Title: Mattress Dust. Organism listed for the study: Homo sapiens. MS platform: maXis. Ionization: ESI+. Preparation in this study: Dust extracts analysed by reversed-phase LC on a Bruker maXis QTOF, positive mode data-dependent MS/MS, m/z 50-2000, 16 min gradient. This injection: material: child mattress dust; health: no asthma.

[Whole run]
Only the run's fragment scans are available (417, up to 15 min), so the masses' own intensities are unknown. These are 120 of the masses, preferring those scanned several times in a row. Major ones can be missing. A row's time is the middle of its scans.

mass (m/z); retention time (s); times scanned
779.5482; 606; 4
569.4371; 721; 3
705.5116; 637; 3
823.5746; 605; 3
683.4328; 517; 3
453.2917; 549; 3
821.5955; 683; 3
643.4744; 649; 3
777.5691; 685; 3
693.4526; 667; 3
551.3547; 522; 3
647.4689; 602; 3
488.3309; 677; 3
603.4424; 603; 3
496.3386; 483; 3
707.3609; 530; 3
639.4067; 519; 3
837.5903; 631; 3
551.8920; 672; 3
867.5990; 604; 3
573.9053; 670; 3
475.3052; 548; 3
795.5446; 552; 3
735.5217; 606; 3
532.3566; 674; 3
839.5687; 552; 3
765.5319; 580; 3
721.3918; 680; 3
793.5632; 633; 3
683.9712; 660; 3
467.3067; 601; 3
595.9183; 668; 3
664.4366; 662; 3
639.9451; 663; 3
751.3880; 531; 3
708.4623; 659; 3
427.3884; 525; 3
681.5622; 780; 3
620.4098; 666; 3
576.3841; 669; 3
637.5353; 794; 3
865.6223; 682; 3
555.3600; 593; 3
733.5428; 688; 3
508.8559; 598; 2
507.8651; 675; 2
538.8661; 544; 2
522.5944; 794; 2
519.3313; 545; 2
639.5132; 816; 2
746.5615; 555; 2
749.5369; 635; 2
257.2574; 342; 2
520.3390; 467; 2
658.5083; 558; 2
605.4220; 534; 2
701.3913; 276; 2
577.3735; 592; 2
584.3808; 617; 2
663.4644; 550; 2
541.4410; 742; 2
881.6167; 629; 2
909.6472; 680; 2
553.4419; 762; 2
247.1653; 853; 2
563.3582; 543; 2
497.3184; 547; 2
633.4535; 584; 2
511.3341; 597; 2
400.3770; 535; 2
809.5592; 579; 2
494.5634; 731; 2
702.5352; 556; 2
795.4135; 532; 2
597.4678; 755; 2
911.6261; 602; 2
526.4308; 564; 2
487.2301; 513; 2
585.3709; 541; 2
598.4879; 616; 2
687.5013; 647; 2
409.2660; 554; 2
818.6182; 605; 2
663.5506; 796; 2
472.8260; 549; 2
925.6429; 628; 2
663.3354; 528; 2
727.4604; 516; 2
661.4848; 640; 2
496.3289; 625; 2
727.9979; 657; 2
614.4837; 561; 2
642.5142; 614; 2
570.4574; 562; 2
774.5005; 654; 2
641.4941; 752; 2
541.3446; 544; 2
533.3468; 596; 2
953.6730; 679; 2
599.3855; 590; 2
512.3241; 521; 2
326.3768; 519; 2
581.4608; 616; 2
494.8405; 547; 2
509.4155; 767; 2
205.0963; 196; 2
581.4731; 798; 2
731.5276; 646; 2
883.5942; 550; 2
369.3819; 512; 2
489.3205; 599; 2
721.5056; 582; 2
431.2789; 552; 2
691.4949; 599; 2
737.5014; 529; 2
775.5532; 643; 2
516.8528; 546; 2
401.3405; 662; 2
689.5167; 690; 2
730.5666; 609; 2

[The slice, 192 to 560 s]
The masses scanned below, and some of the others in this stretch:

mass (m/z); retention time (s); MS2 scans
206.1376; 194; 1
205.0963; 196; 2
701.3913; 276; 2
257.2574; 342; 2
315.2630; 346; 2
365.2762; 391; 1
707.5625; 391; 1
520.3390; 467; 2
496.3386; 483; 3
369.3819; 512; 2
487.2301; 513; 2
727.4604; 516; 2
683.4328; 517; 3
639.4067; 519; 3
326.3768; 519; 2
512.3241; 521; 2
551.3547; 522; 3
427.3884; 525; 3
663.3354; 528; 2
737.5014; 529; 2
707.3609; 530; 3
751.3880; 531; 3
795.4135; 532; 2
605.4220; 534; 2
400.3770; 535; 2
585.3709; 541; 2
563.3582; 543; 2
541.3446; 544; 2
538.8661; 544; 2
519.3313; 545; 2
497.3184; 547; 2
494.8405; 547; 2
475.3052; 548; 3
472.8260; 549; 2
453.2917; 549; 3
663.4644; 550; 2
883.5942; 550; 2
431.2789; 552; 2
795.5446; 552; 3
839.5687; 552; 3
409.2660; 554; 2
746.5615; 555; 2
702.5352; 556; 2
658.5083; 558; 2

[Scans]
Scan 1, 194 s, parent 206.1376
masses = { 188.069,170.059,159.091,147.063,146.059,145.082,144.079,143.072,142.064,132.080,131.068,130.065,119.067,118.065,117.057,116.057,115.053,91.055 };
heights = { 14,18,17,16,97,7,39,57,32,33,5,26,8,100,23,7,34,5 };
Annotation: Best ion formula, uncertain: C9H20NO4+. This spectrum alone may not be enough to confirm it.

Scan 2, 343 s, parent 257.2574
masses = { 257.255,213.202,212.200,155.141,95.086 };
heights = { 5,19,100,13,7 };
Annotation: [M+H]+ of C15H32N2O, probably N-[3-(dimethylamino)propyl]decanamide, CCCCCCCCCC(=O)NCCCN(C)C. Confidence 0.79.
Peaks:
- m/z 95.086 C7H11+
- m/z 212.200 C13H26NO+ (C2H7N lost)
Ranked candidates for C15H32N2O [M+H]+:
- 79% N-[3-(dimethylamino)propyl]decanamide, CCCCCCCCCC(=O)NCCCN(C)C
- 21% none of these

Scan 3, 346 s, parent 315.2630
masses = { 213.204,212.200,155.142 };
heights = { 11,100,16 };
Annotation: Tentatively 2-[3-(decanoylamino)propyl-dimethylazaniumyl]acetate, CCCCCCCCCC(=O)NCCC[N+](C)(C)CC(=O)[O-] (C17H34N2O3, [M+H]+). Confidence 0.54.
Peaks:
- m/z 155.142 C10H19O+
- m/z 212.200 C13H26NO+
Ranked candidates for C17H34N2O3 [M+H]+:
- 54% 2-[3-(decanoylamino)propyl-dimethylazaniumyl]acetate, CCCCCCCCCC(=O)NCCC[N+](C)(C)CC(=O)[O-]
- 46% none of these

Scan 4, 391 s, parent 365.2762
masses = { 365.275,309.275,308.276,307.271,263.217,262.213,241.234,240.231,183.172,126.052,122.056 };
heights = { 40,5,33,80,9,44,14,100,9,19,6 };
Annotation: Lauramidopropyl betaine, CCCCCCCCCCCC(=O)NCCC[N+](C)(C)CC(=O)[O-] or a close isomer (C19H38N2O3, [M+Na]+). Confidence 0.97.
Peaks:
- m/z 122.056 C5H9NNaO+
- m/z 126.052 C4H9NNaO2+
- m/z 183.172 C12H23O+
- m/z 240.231 C15H30NO+
- m/z 262.213 C15H29NNaO+
- m/z 365.275 C19H38N2NaO3+ precursor

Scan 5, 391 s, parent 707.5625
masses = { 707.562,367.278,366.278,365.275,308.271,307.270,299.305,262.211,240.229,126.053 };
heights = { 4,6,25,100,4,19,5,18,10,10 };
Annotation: Comes out with scan 4, and together they fit one molecule, C19H38N2O3, as [M+Na]+ there and [2M+Na]+ here. That would make the ion C38H76N4NaO6+.
Peaks:
- m/z 299.305 C18H39N2O+
- m/z 707.562 C38H76N4NaO6+ precursor

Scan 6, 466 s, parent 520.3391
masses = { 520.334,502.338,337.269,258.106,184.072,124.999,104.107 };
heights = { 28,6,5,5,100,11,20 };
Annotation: Fragments are those of a lysophosphatidylcholine. Mass fits LPC 18:2, C26H50NO7P, as [M+H]+.
Peaks:
- m/z 104.107 C5H14NO+
- m/z 124.999 C2H6O4P+
- m/z 184.072 C5H15NO4P+
- m/z 520.334 C26H51NO7P+ precursor

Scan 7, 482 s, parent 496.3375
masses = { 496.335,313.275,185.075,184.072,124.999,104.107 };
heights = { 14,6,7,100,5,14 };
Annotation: [M+H]+ of LPC 16:0, C24H50NO7P (rule-based lipid annotation).
Peaks:
- m/z 104.107 C5H14NO+
- m/z 124.999 C2H6O4P+
- m/z 184.072 C5H15NO4P+
- m/z 313.275 C19H37O3+
- m/z 496.335 C24H51NO7P+ precursor

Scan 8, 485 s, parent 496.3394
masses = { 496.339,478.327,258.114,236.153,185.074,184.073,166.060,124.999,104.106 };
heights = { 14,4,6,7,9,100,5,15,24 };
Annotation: Fragments are those of a lysophosphatidylcholine. Mass fits LPC 16:0, C24H50NO7P, as [M+H]+.
Peaks:
- m/z 104.106 C5H14NO+
- m/z 124.999 C2H6O4P+
- m/z 184.073 C5H15NO4P+
- m/z 478.327 C24H49NO6P+ (H2O lost)
- m/z 496.339 C24H51NO7P+ precursor

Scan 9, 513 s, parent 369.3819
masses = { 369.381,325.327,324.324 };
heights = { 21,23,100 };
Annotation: Ion C23H49N2O+, likely [M+H]+ of C23H48N2O; structure open. Confidence 0.77.
Peaks:
- m/z 324.324 C21H42NO+ (C2H7N lost)
- m/z 369.381 C23H49N2O+ precursor
Ranked candidates for C23H48N2O [M+H]+:
- 41% Stearamidopropyl dimethylamine, CCCCCCCCCCCCCCCCCC(=O)NCCCN(C)C
- 18% N-[3-(dimethylamino)propyl]-16-methylheptadecanamide, CC(C)CCCCCCCCCCCCCCC(=O)NCCCN(C)C
- 4% N-[1-(dimethylamino)propan-2-yl]octadecanamide, CCCCCCCCCCCCCCCCCC(=O)NC(C)CN(C)C
- 37% none of these

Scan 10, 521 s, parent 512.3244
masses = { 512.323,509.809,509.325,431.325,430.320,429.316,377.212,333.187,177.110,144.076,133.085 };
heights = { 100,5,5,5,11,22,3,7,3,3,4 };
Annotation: Ranked ion formulas (unconfirmed): C27H46NO8+ 0.10. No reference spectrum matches.

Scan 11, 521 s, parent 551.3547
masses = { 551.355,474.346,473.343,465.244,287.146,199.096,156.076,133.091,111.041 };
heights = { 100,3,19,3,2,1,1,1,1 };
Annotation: Best ion formula, uncertain: C29H52NaO8+.

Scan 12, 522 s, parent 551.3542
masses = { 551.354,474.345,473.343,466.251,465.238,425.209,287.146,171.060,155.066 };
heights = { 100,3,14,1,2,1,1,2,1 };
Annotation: Best ion formula, uncertain: C29H52NaO8+.

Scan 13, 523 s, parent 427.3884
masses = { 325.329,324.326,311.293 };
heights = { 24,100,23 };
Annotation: [M+H]+ of C25H50N2O3; a weak lead is carboxymethyl-dimethyl-[3-(octadecanoylamino)propyl]azanium, CCCCCCCCCCCCCCCCCC(=O)NCCC[N+](C)(C)CC(=O)[O-] or something close to it. Confidence 0.53.
Peaks:
- m/z 311.293 C20H39O2+
- m/z 324.326 C21H42NO+

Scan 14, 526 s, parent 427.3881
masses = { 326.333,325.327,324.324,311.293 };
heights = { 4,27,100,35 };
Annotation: [M+H]+ of C25H50N2O3; a weak lead is carboxymethyl-dimethyl-[3-(octadecanoylamino)propyl]azanium, CCCCCCCCCCCCCCCCCC(=O)NCCC[N+](C)(C)CC(=O)[O-] or something close to it. Confidence 0.53.
Peaks:
- m/z 311.293 C20H39O2+
- m/z 324.324 C21H42NO+

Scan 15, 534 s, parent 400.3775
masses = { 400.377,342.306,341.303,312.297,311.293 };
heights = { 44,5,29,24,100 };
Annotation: Ion C24H50NO3+, likely [M]+ of C24H50NO3; structure open. Confidence 0.81.
Peaks:
- m/z 311.293 C20H39O2+ (C4H11NO lost)
- m/z 341.303 C21H41O3+ (C3H9N lost)
- m/z 400.377 C24H50NO3+ precursor

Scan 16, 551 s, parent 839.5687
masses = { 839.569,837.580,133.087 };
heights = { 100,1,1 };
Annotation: Ion C41H84NaO15+, likely [M+Na]+ of C41H84O15; structure open. Another ion of the same compound would help confirm this. Confidence 0.83.
Peaks:
- m/z 133.087 C6H13O3+
- m/z 839.569 C41H84NaO15+ precursor

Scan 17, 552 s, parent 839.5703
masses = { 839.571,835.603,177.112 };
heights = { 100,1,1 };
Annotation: Ion C41H84NaO15+, likely [M+Na]+ of C41H84O15; structure open. Another ion of the same compound would help confirm this. Confidence 0.82.

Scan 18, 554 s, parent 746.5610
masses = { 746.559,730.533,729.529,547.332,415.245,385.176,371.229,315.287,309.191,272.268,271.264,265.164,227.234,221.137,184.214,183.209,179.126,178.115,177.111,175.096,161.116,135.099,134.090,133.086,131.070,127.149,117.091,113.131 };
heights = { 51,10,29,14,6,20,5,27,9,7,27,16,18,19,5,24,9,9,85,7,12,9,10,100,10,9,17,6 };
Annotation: Best ion formula, uncertain: C37H80NO13+. Confidence 0.53.
Peaks:
- m/z 113.131 C8H17+
- m/z 117.091 C6H13O2+
- m/z 127.149 C9H19+
- m/z 131.070 C6H11O3+
- m/z 133.086 C6H13O3+
- m/z 161.116 C8H17O3+
- m/z 175.096 C8H15O4+
- m/z 179.126 C8H19O4+
- m/z 183.209 C13H27+
- m/z 221.137 C10H21O5+
- m/z 265.164 C12H25O6+
- m/z 271.264 C17H35O2+
- m/z 309.191 C14H29O7+
- m/z 315.287 C19H39O3+
- m/z 371.229 C16H35O9+
- m/z 547.332 C24H51O13+
- m/z 729.529 C37H77O13+ (NH3 lost)
- m/z 746.559 C37H80NO13+ precursor
Ranked candidates for C37H76O13 [M+NH4]+:
- 28% CCCCCCCCCCCCCOCCOCCOCCOCCOCCOCCOCCOCCOCCOCCOCCOCCO
- 4% CC(C)CCCCCCCCCCOCCOCCOCCOCCOCCOCCOCCOCCOCCOCCOCCOCCO
- 3% CCCCCCC(CCCCC)COCCOCCOCCOCCOCCOCCOCCOCCOCCOCCOCCOCCO
- 65% none of these

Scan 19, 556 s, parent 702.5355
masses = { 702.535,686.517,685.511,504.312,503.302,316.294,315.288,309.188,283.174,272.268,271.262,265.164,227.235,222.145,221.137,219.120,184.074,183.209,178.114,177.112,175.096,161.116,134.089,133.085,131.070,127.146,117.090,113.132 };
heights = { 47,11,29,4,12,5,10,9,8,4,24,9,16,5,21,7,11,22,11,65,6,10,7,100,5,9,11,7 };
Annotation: Ion C35H76NO12+, likely [M+NH4]+ of C35H72O12; structure open. Confidence 0.80.
Peaks:
- m/z 113.132 C8H17+
- m/z 117.090 C6H13O2+
- m/z 127.146 C9H19+
- m/z 131.070 C6H11O3+
- m/z 133.085 C6H13O3+
- m/z 161.116 C8H17O3+
- m/z 175.096 C8H15O4+
- m/z 183.209 C13H27+
- m/z 219.120 C10H19O5+
- m/z 221.137 C10H21O5+
- m/z 227.235 C15H31O+
- m/z 265.164 C12H25O6+
- m/z 271.262 C17H35O2+
- m/z 283.174 C12H27O7+
- m/z 315.288 C19H39O3+
- m/z 503.302 C22H47O12+
- m/z 685.511 C35H73O12+ (NH3 lost)
- m/z 702.535 C35H76NO12+ precursor
Ranked candidates for C35H72O12 [M+NH4]+:
- 32% CCCCCCCCCCCCCOCCOCCOCCOCCOCCOCCOCCOCCOCCOCCOCCO
- 4% CC(C)CCCCCCCCCCOCCOCCOCCOCCOCCOCCOCCOCCOCCOCCOCCO
- 64% none of these

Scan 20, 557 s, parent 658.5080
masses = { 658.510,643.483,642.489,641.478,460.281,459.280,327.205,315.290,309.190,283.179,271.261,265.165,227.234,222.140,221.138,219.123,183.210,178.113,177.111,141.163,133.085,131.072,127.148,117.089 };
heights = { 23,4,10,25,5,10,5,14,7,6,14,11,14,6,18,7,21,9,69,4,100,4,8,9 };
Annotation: [M+NH4]+ of C33H68O11; a weak lead is C13-Alcohol-10-ethoxylate, CCCCCCCCCCCCCOCCOCCOCCOCCOCCOCCOCCOCCOCCOCCO or something close to it. Confidence 0.52. Class: Organooxygen compounds.
Peaks:
- m/z 117.089 C6H13O2+
- m/z 127.148 C9H19+
- m/z 131.072 C6H11O3+
- m/z 133.085 C6H13O3+
- m/z 141.163 C10H21+
- m/z 183.210 C13H27+
- m/z 219.123 C10H19O5+
- m/z 221.138 C10H21O5+
- m/z 227.234 C15H31O+
- m/z 265.165 C12H25O6+
- m/z 271.261 C17H35O2+
- m/z 309.190 C14H29O7+
- m/z 315.290 C19H39O3+
- m/z 459.280 C20H43O11+
- m/z 641.478 C33H69O11+ (NH3 lost)
- m/z 658.510 C33H72NO11+ precursor
Ranked candidates for C33H68O11 [M+NH4]+:
- 41% C13-Alcohol-10-ethoxylate, CCCCCCCCCCCCCOCCOCCOCCOCCOCCOCCOCCOCCOCCOCCO
- 4% CC(C)CCCCCCCCCCOCCOCCOCCOCCOCCOCCOCCOCCOCCOCCO
- 55% none of these

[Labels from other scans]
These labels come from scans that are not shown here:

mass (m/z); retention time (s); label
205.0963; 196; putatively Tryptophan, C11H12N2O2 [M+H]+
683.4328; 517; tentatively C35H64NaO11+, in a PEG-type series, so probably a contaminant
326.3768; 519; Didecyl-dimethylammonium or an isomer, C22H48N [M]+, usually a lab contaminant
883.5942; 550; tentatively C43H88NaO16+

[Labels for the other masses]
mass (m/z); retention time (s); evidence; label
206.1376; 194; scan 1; tentatively C9H20NO4+
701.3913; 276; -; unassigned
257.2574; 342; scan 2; likely N-[3-(dimethylamino)propyl]decanamide, C15H32N2O [M+H]+, usually a lab contaminant
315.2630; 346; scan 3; tentatively 2-[3-(decanoylamino)propyl-dimethylazaniumyl]acetate, C17H34N2O3 [M+H]+, usually a lab contaminant
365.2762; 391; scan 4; Lauramidopropyl betaine or an isomer, C19H38N2O3 [M+Na]+, usually a lab contaminant
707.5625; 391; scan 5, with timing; probably [2M+Na]+ of the molecule that gives 365.2762 (Lauramidopropyl betaine or an isomer), usually a lab contaminant
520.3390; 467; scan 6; LPC 18:2, C26H50NO7P [M+H]+
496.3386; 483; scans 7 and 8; LPC 16:0, C24H50NO7P [M+H]+
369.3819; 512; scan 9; probably C23H48N2O [M+H]+
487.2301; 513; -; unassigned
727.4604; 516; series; probably an ethoxylated polymer, one of a series 44.026 Da apart in neutral mass
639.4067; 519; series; probably an ethoxylated polymer, one of a series 44.026 Da apart in neutral mass
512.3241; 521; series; probably an ethoxylated polymer, one of a series 44.026 Da apart in neutral mass
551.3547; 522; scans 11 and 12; tentatively C29H52NaO8+, in a PEG-type series, so probably a contaminant
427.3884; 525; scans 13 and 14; tentatively carboxymethyl-dimethyl-[3-(octadecanoylamino)propyl]azanium or an isomer, C25H50N2O3 [M+H]+, usually a lab contaminant
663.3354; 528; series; probably an ethoxylated polymer, one of a series 44.026 Da apart in neutral mass
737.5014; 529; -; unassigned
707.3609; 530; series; probably an ethoxylated polymer, one of a series 44.026 Da apart in neutral mass
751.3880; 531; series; probably an ethoxylated polymer, one of a series 44.026 Da apart in neutral mass
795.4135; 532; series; probably an ethoxylated polymer, one of a series 44.026 Da apart in neutral mass
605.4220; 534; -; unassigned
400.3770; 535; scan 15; probably C24H50NO3 [M]+
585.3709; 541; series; probably an ethoxylated polymer, one of a series 44.026 Da apart in neutral mass
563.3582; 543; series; probably an ethoxylated polymer, one of a series 44.026 Da apart in neutral mass
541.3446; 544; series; probably an ethoxylated polymer, one of a series 44.026 Da apart in neutral mass
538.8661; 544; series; probably an ethoxylated polymer, one of a series 44.026 Da apart in neutral mass
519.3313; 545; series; probably an ethoxylated polymer, one of a series 44.026 Da apart in neutral mass
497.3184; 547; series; probably an ethoxylated polymer, one of a series 44.026 Da apart in neutral mass
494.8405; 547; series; probably an ethoxylated polymer, one of a series 44.026 Da apart in neutral mass
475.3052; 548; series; probably an ethoxylated polymer, one of a series 44.026 Da apart in neutral mass
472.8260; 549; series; probably an ethoxylated polymer, one of a series 44.026 Da apart in neutral mass
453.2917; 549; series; probably an ethoxylated polymer, one of a series 44.026 Da apart in neutral mass
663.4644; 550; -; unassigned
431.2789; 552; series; probably an ethoxylated polymer, one of a series 44.026 Da apart in neutral mass
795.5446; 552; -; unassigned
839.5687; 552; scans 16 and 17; probably C41H84O15 [M+Na]+
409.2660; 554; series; probably an ethoxylated polymer, one of a series 44.026 Da apart in neutral mass
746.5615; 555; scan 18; tentatively C37H80NO13+, in a PEG-type series, so probably a contaminant
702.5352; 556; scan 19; probably C35H72O12 [M+NH4]+, in a PEG-type series, so probably a contaminant
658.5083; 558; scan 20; tentatively C13-Alcohol-10-ethoxylate or an isomer, C33H68O11 [M+NH4]+, usually a lab contaminant

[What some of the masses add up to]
- At 391 s, 2 masses probably come from one molecule, Lauramidopropyl betaine or an isomer (C19H38N2O3), usually a lab contaminant: 365.2762 [M+Na]+ and 707.5625 [2M+Na]+.